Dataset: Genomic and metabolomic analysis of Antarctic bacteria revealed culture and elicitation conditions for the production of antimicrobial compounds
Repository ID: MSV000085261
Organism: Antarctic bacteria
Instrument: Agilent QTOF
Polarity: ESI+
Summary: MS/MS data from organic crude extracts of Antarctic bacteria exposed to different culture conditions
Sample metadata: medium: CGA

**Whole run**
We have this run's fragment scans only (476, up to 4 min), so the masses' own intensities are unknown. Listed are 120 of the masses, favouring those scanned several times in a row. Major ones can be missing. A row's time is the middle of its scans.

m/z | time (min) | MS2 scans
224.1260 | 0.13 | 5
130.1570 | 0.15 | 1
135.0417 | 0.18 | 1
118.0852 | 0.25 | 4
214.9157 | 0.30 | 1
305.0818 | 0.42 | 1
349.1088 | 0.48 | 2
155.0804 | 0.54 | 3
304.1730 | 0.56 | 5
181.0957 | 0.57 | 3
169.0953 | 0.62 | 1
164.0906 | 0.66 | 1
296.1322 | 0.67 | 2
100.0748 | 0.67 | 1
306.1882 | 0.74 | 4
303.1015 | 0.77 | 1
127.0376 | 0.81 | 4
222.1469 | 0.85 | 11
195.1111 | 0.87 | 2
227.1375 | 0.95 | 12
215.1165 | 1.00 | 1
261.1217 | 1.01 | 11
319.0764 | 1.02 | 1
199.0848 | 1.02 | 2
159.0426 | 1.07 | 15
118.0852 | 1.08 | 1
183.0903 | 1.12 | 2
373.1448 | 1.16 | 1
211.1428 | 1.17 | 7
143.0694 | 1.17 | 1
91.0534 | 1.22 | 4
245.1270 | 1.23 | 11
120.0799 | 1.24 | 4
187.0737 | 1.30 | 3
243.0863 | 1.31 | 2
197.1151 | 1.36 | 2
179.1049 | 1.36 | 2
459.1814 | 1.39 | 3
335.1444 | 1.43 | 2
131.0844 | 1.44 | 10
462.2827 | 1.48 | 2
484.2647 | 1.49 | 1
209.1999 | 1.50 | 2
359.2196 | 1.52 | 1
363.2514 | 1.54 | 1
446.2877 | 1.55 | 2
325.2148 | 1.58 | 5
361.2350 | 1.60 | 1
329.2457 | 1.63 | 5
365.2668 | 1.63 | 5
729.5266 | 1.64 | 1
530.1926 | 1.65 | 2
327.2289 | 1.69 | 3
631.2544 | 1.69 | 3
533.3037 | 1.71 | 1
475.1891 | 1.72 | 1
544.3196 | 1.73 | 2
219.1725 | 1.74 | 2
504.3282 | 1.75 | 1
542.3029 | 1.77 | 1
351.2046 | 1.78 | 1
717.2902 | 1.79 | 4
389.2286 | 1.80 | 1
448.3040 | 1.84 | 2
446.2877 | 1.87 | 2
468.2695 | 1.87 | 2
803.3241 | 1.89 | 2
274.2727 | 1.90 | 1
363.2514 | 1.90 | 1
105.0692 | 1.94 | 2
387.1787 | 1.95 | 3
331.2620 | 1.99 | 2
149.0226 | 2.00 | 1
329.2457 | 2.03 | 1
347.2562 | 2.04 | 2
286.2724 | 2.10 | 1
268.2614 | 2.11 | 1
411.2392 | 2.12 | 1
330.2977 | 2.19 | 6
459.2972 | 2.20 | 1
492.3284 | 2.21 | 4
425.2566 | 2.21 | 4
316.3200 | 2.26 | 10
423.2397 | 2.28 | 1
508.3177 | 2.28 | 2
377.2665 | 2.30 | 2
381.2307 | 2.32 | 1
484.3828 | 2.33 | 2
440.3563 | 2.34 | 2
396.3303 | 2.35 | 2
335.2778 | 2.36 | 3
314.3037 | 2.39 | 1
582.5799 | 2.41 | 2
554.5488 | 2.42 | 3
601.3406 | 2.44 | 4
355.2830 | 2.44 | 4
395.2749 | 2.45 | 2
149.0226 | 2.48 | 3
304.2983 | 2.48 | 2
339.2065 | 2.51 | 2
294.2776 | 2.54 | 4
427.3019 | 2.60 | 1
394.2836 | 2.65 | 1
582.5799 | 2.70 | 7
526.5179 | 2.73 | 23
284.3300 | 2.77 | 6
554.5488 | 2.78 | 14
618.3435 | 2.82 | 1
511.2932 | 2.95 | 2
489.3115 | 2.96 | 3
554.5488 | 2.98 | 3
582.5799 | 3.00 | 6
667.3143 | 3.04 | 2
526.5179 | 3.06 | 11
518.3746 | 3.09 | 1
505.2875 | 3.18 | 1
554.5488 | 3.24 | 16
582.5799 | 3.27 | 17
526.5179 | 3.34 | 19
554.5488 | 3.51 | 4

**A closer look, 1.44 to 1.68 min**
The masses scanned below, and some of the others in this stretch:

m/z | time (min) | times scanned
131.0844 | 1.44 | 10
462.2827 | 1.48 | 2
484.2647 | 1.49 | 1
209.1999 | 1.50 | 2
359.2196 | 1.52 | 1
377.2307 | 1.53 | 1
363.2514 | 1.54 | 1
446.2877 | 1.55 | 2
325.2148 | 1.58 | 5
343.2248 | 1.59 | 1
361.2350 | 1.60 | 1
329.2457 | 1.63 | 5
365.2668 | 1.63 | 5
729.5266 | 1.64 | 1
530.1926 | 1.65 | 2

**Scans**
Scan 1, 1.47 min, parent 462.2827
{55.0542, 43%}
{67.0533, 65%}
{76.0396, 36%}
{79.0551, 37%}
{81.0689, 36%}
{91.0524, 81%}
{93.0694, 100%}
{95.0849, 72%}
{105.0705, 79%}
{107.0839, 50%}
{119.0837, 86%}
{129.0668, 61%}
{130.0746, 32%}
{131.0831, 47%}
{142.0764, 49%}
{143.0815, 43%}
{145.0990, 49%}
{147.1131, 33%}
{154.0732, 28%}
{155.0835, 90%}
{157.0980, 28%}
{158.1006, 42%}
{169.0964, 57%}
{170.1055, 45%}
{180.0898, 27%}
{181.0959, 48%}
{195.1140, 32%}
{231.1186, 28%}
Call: Tentative composition C26H40NO6+.

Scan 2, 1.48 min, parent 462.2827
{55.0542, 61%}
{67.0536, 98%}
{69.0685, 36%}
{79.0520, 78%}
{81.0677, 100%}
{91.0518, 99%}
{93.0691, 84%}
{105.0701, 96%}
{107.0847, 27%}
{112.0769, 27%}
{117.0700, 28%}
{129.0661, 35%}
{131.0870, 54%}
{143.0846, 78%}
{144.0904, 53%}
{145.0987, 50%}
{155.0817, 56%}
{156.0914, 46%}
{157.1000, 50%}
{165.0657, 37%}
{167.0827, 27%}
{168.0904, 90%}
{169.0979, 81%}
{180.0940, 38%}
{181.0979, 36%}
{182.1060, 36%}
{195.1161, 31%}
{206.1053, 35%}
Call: The ion is C26H40NO6+. A better scan would help confirm this.

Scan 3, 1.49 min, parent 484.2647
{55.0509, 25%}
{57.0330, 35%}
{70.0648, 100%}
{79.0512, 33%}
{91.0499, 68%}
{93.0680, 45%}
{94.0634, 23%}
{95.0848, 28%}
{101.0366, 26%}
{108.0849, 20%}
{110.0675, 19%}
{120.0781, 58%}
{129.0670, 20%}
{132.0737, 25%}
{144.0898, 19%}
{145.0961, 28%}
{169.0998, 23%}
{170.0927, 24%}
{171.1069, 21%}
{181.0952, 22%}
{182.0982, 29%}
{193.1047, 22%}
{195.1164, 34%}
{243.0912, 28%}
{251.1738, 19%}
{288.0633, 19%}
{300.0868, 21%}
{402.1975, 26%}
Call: C26H39NNaO6+; most likely C26H39NO6 as [M+Na]+. No structure assigned. Another ion of the same compound would help confirm this.

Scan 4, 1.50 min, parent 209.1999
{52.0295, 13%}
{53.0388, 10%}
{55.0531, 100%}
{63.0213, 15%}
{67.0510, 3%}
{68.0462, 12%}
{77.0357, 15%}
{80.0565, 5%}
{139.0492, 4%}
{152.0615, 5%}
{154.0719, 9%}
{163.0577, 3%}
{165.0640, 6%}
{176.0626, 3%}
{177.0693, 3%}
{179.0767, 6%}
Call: The ion is C13H25N2+. A better scan would help confirm this.

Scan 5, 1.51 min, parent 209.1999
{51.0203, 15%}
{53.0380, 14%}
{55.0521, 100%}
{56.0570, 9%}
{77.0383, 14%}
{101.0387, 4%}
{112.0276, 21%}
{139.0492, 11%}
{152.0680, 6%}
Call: The ion is C13H25N2+. A better scan would help confirm this. Some main peaks are unassigned, so the spectrum may be mixed.

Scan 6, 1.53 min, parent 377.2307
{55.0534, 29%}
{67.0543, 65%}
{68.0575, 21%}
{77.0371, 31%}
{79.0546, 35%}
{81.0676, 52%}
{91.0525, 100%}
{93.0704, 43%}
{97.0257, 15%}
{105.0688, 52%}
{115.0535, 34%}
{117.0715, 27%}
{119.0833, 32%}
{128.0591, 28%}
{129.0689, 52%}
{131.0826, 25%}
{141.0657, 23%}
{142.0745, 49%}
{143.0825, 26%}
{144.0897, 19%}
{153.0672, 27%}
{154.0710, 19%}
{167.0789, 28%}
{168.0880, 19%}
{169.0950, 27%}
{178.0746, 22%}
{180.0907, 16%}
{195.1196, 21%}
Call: C22H33O5+; most likely C22H32O5 as [M+H]+. No structure assigned. Some main peaks are unassigned, so the spectrum may be mixed.

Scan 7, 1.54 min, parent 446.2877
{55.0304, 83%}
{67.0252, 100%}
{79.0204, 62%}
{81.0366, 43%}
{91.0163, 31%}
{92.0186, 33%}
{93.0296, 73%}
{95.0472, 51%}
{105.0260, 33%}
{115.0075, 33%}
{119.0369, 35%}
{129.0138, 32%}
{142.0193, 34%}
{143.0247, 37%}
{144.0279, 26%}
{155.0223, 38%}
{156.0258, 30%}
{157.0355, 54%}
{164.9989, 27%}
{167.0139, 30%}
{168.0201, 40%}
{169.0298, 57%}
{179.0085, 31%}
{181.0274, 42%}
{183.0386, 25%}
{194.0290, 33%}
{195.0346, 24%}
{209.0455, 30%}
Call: Tentative composition C26H40NO5+. A better scan would help confirm this. Some main peaks are unassigned, so the spectrum may be mixed.

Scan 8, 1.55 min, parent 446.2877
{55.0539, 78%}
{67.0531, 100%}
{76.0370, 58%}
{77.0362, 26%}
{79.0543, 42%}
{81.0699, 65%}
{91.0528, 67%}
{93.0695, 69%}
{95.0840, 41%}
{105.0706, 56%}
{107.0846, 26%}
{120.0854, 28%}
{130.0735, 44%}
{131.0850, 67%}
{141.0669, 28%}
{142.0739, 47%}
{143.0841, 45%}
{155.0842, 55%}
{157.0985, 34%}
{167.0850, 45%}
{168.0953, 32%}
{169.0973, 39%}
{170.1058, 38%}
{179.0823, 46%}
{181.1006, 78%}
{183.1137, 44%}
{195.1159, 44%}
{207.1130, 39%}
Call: Tentative composition C26H40NO5+. A better scan would help confirm this.

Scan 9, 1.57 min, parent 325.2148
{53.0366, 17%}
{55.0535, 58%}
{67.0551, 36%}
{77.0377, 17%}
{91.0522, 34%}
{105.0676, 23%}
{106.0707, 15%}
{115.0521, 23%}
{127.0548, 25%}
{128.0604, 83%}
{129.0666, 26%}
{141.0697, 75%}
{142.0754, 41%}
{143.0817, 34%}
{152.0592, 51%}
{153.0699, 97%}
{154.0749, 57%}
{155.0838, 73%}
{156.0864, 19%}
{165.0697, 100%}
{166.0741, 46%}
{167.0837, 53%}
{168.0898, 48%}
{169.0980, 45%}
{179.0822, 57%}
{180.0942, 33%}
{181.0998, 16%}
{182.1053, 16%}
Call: Tentative composition C22H29O2+. A better scan would help confirm this.

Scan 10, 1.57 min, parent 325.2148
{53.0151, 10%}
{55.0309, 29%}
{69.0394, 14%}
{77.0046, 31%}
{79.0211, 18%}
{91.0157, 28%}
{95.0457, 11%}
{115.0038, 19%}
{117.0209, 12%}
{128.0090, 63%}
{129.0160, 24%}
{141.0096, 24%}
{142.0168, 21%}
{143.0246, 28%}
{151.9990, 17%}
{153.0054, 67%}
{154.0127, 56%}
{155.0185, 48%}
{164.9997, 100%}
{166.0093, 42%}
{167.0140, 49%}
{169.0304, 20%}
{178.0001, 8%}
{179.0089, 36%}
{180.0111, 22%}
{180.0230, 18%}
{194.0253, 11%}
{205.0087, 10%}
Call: The ion is C22H29O2+. A better scan would help confirm this. Some main peaks are unassigned, so the spectrum may be mixed.

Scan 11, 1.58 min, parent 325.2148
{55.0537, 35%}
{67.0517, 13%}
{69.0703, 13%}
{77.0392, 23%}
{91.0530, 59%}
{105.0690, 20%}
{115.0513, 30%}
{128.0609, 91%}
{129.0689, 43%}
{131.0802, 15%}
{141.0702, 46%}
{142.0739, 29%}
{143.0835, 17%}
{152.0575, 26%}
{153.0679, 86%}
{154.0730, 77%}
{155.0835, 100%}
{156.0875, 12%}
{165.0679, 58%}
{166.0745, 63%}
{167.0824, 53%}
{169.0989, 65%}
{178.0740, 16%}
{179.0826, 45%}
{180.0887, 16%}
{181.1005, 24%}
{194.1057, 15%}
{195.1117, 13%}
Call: The ion is C22H29O2+.

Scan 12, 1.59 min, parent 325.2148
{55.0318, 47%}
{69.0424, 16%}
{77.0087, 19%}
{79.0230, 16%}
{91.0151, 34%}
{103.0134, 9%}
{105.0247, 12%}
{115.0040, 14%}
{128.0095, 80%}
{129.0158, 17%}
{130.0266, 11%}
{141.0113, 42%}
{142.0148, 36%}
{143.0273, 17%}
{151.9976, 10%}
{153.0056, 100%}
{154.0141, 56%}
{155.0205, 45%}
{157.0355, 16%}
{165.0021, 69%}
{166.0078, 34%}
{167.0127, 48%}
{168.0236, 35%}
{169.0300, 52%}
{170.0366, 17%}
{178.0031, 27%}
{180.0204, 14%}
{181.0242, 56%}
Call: The ion is C22H29O2+. A better scan would help confirm this. Some main peaks are unassigned, so the spectrum may be mixed.

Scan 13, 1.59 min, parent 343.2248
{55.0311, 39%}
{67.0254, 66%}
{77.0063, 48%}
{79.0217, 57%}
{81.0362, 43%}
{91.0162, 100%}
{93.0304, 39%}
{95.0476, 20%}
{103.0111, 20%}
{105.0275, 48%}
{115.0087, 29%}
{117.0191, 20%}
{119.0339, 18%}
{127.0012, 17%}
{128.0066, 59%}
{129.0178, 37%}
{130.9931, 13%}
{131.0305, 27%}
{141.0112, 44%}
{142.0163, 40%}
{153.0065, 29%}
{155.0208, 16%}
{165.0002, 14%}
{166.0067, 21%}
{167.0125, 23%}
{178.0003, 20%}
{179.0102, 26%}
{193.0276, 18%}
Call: The ion is C22H31O3+. A better scan would help confirm this. Some main peaks are unassigned, so the spectrum may be mixed.

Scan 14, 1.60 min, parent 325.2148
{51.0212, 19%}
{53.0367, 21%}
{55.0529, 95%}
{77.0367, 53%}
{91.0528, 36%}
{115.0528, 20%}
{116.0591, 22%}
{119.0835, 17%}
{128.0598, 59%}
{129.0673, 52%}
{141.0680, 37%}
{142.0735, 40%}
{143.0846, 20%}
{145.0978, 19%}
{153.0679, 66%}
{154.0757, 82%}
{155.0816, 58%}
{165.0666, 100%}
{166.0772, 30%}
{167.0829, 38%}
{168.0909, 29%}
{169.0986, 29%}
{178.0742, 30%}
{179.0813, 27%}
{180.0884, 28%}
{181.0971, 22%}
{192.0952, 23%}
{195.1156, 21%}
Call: Peaks explained: 153.0679 C12H9+, 141.0680 C11H9+, 77.0367 C6H5+, 55.0529 C4H7+. The ion is C22H29O2+. Some main peaks are unassigned, so the spectrum may be mixed.

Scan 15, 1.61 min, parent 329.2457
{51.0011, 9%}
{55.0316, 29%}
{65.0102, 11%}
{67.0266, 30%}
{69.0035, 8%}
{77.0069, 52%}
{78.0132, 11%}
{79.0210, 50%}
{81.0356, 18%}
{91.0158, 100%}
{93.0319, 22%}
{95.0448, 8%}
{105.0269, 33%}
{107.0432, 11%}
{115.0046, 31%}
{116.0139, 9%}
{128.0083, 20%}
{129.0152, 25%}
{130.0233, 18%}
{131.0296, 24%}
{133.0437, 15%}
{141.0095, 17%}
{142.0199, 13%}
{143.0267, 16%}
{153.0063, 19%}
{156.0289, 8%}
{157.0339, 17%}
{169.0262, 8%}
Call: The ion is C22H33O2+. A better scan would help confirm this. Some main peaks are unassigned, so the spectrum may be mixed.

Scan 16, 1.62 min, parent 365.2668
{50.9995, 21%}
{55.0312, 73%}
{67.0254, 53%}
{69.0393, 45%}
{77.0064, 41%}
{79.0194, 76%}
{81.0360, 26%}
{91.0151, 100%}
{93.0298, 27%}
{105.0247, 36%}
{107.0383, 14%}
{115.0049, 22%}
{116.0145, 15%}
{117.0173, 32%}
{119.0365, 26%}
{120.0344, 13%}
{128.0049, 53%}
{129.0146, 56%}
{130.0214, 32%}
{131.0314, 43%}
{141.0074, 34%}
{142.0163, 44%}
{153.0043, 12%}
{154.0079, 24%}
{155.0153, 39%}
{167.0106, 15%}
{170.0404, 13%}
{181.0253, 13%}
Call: The ion is C22H37O4+. A better scan would help confirm this. Some main peaks are unassigned, so the spectrum may be mixed.

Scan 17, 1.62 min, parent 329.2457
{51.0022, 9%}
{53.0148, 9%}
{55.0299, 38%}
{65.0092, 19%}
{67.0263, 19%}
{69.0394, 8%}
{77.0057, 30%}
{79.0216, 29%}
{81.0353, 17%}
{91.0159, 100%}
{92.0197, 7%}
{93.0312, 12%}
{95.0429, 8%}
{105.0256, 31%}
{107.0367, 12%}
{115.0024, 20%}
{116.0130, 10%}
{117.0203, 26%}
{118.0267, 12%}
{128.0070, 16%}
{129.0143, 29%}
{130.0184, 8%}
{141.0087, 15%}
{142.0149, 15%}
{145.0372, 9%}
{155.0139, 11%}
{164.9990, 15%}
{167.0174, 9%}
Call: The ion is C22H33O2+. A better scan would help confirm this. Some main peaks are unassigned, so the spectrum may be mixed.

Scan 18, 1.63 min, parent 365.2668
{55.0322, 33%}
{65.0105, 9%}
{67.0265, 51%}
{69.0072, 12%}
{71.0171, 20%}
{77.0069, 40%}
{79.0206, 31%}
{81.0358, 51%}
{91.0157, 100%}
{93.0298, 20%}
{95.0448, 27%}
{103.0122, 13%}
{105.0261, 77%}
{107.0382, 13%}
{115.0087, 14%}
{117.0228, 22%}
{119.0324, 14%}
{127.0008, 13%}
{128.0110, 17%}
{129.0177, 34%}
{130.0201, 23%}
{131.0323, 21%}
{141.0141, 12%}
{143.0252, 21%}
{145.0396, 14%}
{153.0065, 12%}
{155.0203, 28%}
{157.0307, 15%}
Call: The ion is C22H37O4+. A better scan would help confirm this. Some main peaks are unassigned, so the spectrum may be mixed.

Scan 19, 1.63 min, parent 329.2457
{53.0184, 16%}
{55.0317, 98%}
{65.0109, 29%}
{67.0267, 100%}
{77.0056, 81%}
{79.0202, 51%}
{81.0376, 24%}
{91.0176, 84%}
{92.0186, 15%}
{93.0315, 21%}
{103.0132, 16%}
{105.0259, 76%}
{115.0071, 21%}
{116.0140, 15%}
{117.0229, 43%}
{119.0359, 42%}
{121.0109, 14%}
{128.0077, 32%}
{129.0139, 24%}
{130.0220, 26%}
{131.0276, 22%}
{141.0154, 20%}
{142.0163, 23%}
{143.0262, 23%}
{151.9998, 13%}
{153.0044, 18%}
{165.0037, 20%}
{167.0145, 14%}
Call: The ion is C22H33O2+. A better scan would help confirm this. Some main peaks are unassigned, so the spectrum may be mixed.

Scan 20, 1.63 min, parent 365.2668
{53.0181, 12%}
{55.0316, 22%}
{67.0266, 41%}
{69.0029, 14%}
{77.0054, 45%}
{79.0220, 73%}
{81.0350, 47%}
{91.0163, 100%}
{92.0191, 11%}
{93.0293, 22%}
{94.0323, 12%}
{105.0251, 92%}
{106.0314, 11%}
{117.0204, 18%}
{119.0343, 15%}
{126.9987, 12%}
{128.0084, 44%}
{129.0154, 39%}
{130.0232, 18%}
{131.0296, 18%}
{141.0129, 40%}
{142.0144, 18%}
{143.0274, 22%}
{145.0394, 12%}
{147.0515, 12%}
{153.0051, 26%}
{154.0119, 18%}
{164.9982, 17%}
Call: The ion is C22H37O4+. A better scan would help confirm this. Some main peaks are unassigned, so the spectrum may be mixed.

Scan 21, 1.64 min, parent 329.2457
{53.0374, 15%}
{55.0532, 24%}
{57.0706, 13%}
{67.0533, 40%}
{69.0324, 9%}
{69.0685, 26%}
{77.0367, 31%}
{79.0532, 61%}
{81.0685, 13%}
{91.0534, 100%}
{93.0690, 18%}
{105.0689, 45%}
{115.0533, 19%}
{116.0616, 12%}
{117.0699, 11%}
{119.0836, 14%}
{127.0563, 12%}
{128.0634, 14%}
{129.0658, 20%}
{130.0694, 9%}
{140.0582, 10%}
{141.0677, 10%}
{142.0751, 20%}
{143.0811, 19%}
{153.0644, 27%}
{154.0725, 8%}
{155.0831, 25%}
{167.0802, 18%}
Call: The ion is C22H33O2+.

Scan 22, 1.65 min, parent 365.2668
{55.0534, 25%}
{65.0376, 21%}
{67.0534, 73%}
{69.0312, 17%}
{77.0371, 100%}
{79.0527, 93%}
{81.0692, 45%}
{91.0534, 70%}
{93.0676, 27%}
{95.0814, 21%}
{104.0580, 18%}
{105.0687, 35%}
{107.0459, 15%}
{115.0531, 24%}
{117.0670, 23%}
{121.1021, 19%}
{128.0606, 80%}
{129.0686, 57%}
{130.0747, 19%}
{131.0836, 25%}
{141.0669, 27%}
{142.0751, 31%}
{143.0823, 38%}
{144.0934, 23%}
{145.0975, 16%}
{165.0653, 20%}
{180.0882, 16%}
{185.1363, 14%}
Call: C22H37O4+; most likely C22H36O4 as [M+H]+. No structure assigned.

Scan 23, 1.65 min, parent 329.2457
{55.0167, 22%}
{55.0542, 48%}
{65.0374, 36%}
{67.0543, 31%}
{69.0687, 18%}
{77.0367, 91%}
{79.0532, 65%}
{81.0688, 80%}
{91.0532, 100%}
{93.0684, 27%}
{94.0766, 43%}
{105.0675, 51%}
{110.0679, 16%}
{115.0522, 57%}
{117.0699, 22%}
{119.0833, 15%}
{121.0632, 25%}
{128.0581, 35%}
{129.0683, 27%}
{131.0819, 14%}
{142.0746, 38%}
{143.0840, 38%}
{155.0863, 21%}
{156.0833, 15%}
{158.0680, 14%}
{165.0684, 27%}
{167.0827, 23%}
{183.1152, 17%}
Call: Appears at about the same time as scan 22, and the two masses fit one molecule, C22H36O4, as [M+H]+ there and [M+H-2H2O]+ here. That would make the ion C22H33O2+.

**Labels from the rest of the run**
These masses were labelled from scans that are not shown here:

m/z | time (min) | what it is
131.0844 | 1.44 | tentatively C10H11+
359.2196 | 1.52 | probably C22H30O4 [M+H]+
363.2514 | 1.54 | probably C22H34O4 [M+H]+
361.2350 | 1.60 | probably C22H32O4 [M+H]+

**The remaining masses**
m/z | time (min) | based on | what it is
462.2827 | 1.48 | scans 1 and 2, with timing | probably [M+H]+ of the molecule that gives 484.2647 (C26H39NO6)
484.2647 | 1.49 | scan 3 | probably C26H39NO6 [M+Na]+
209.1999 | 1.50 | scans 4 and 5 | probably C13H25N2+
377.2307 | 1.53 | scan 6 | probably C22H32O5 [M+H]+ (the spectrum may be mixed)
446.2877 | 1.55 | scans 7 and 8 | tentatively C26H40NO5+ (the spectrum may be mixed)
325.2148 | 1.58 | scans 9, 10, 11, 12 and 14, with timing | probably [M+H-2H2O]+ of the molecule that gives 361.2350 (C22H32O4)
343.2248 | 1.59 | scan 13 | probably C22H31O3+ (the spectrum may be mixed)
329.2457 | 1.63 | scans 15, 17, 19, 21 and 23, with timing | probably [M+H-2H2O]+ of the molecule that gives 365.2668 (C22H36O4)
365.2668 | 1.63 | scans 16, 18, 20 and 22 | probably C22H36O4 [M+H]+
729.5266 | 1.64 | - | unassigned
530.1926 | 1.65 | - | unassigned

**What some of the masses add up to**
- At 1.49 min, 2 masses probably come from one molecule, C26H39NO6: 484.2647 [M+Na]+ and 462.2827 [M+H]+.
- At 1.60 min, 2 masses probably come from one molecule, C22H32O4: 361.2350 [M+H]+ and 325.2148 [M+H-2H2O]+.
- At 1.63 min, 2 masses probably come from one molecule, C22H36O4: 365.2668 [M+H]+ and 329.2457 [M+H-2H2O]+.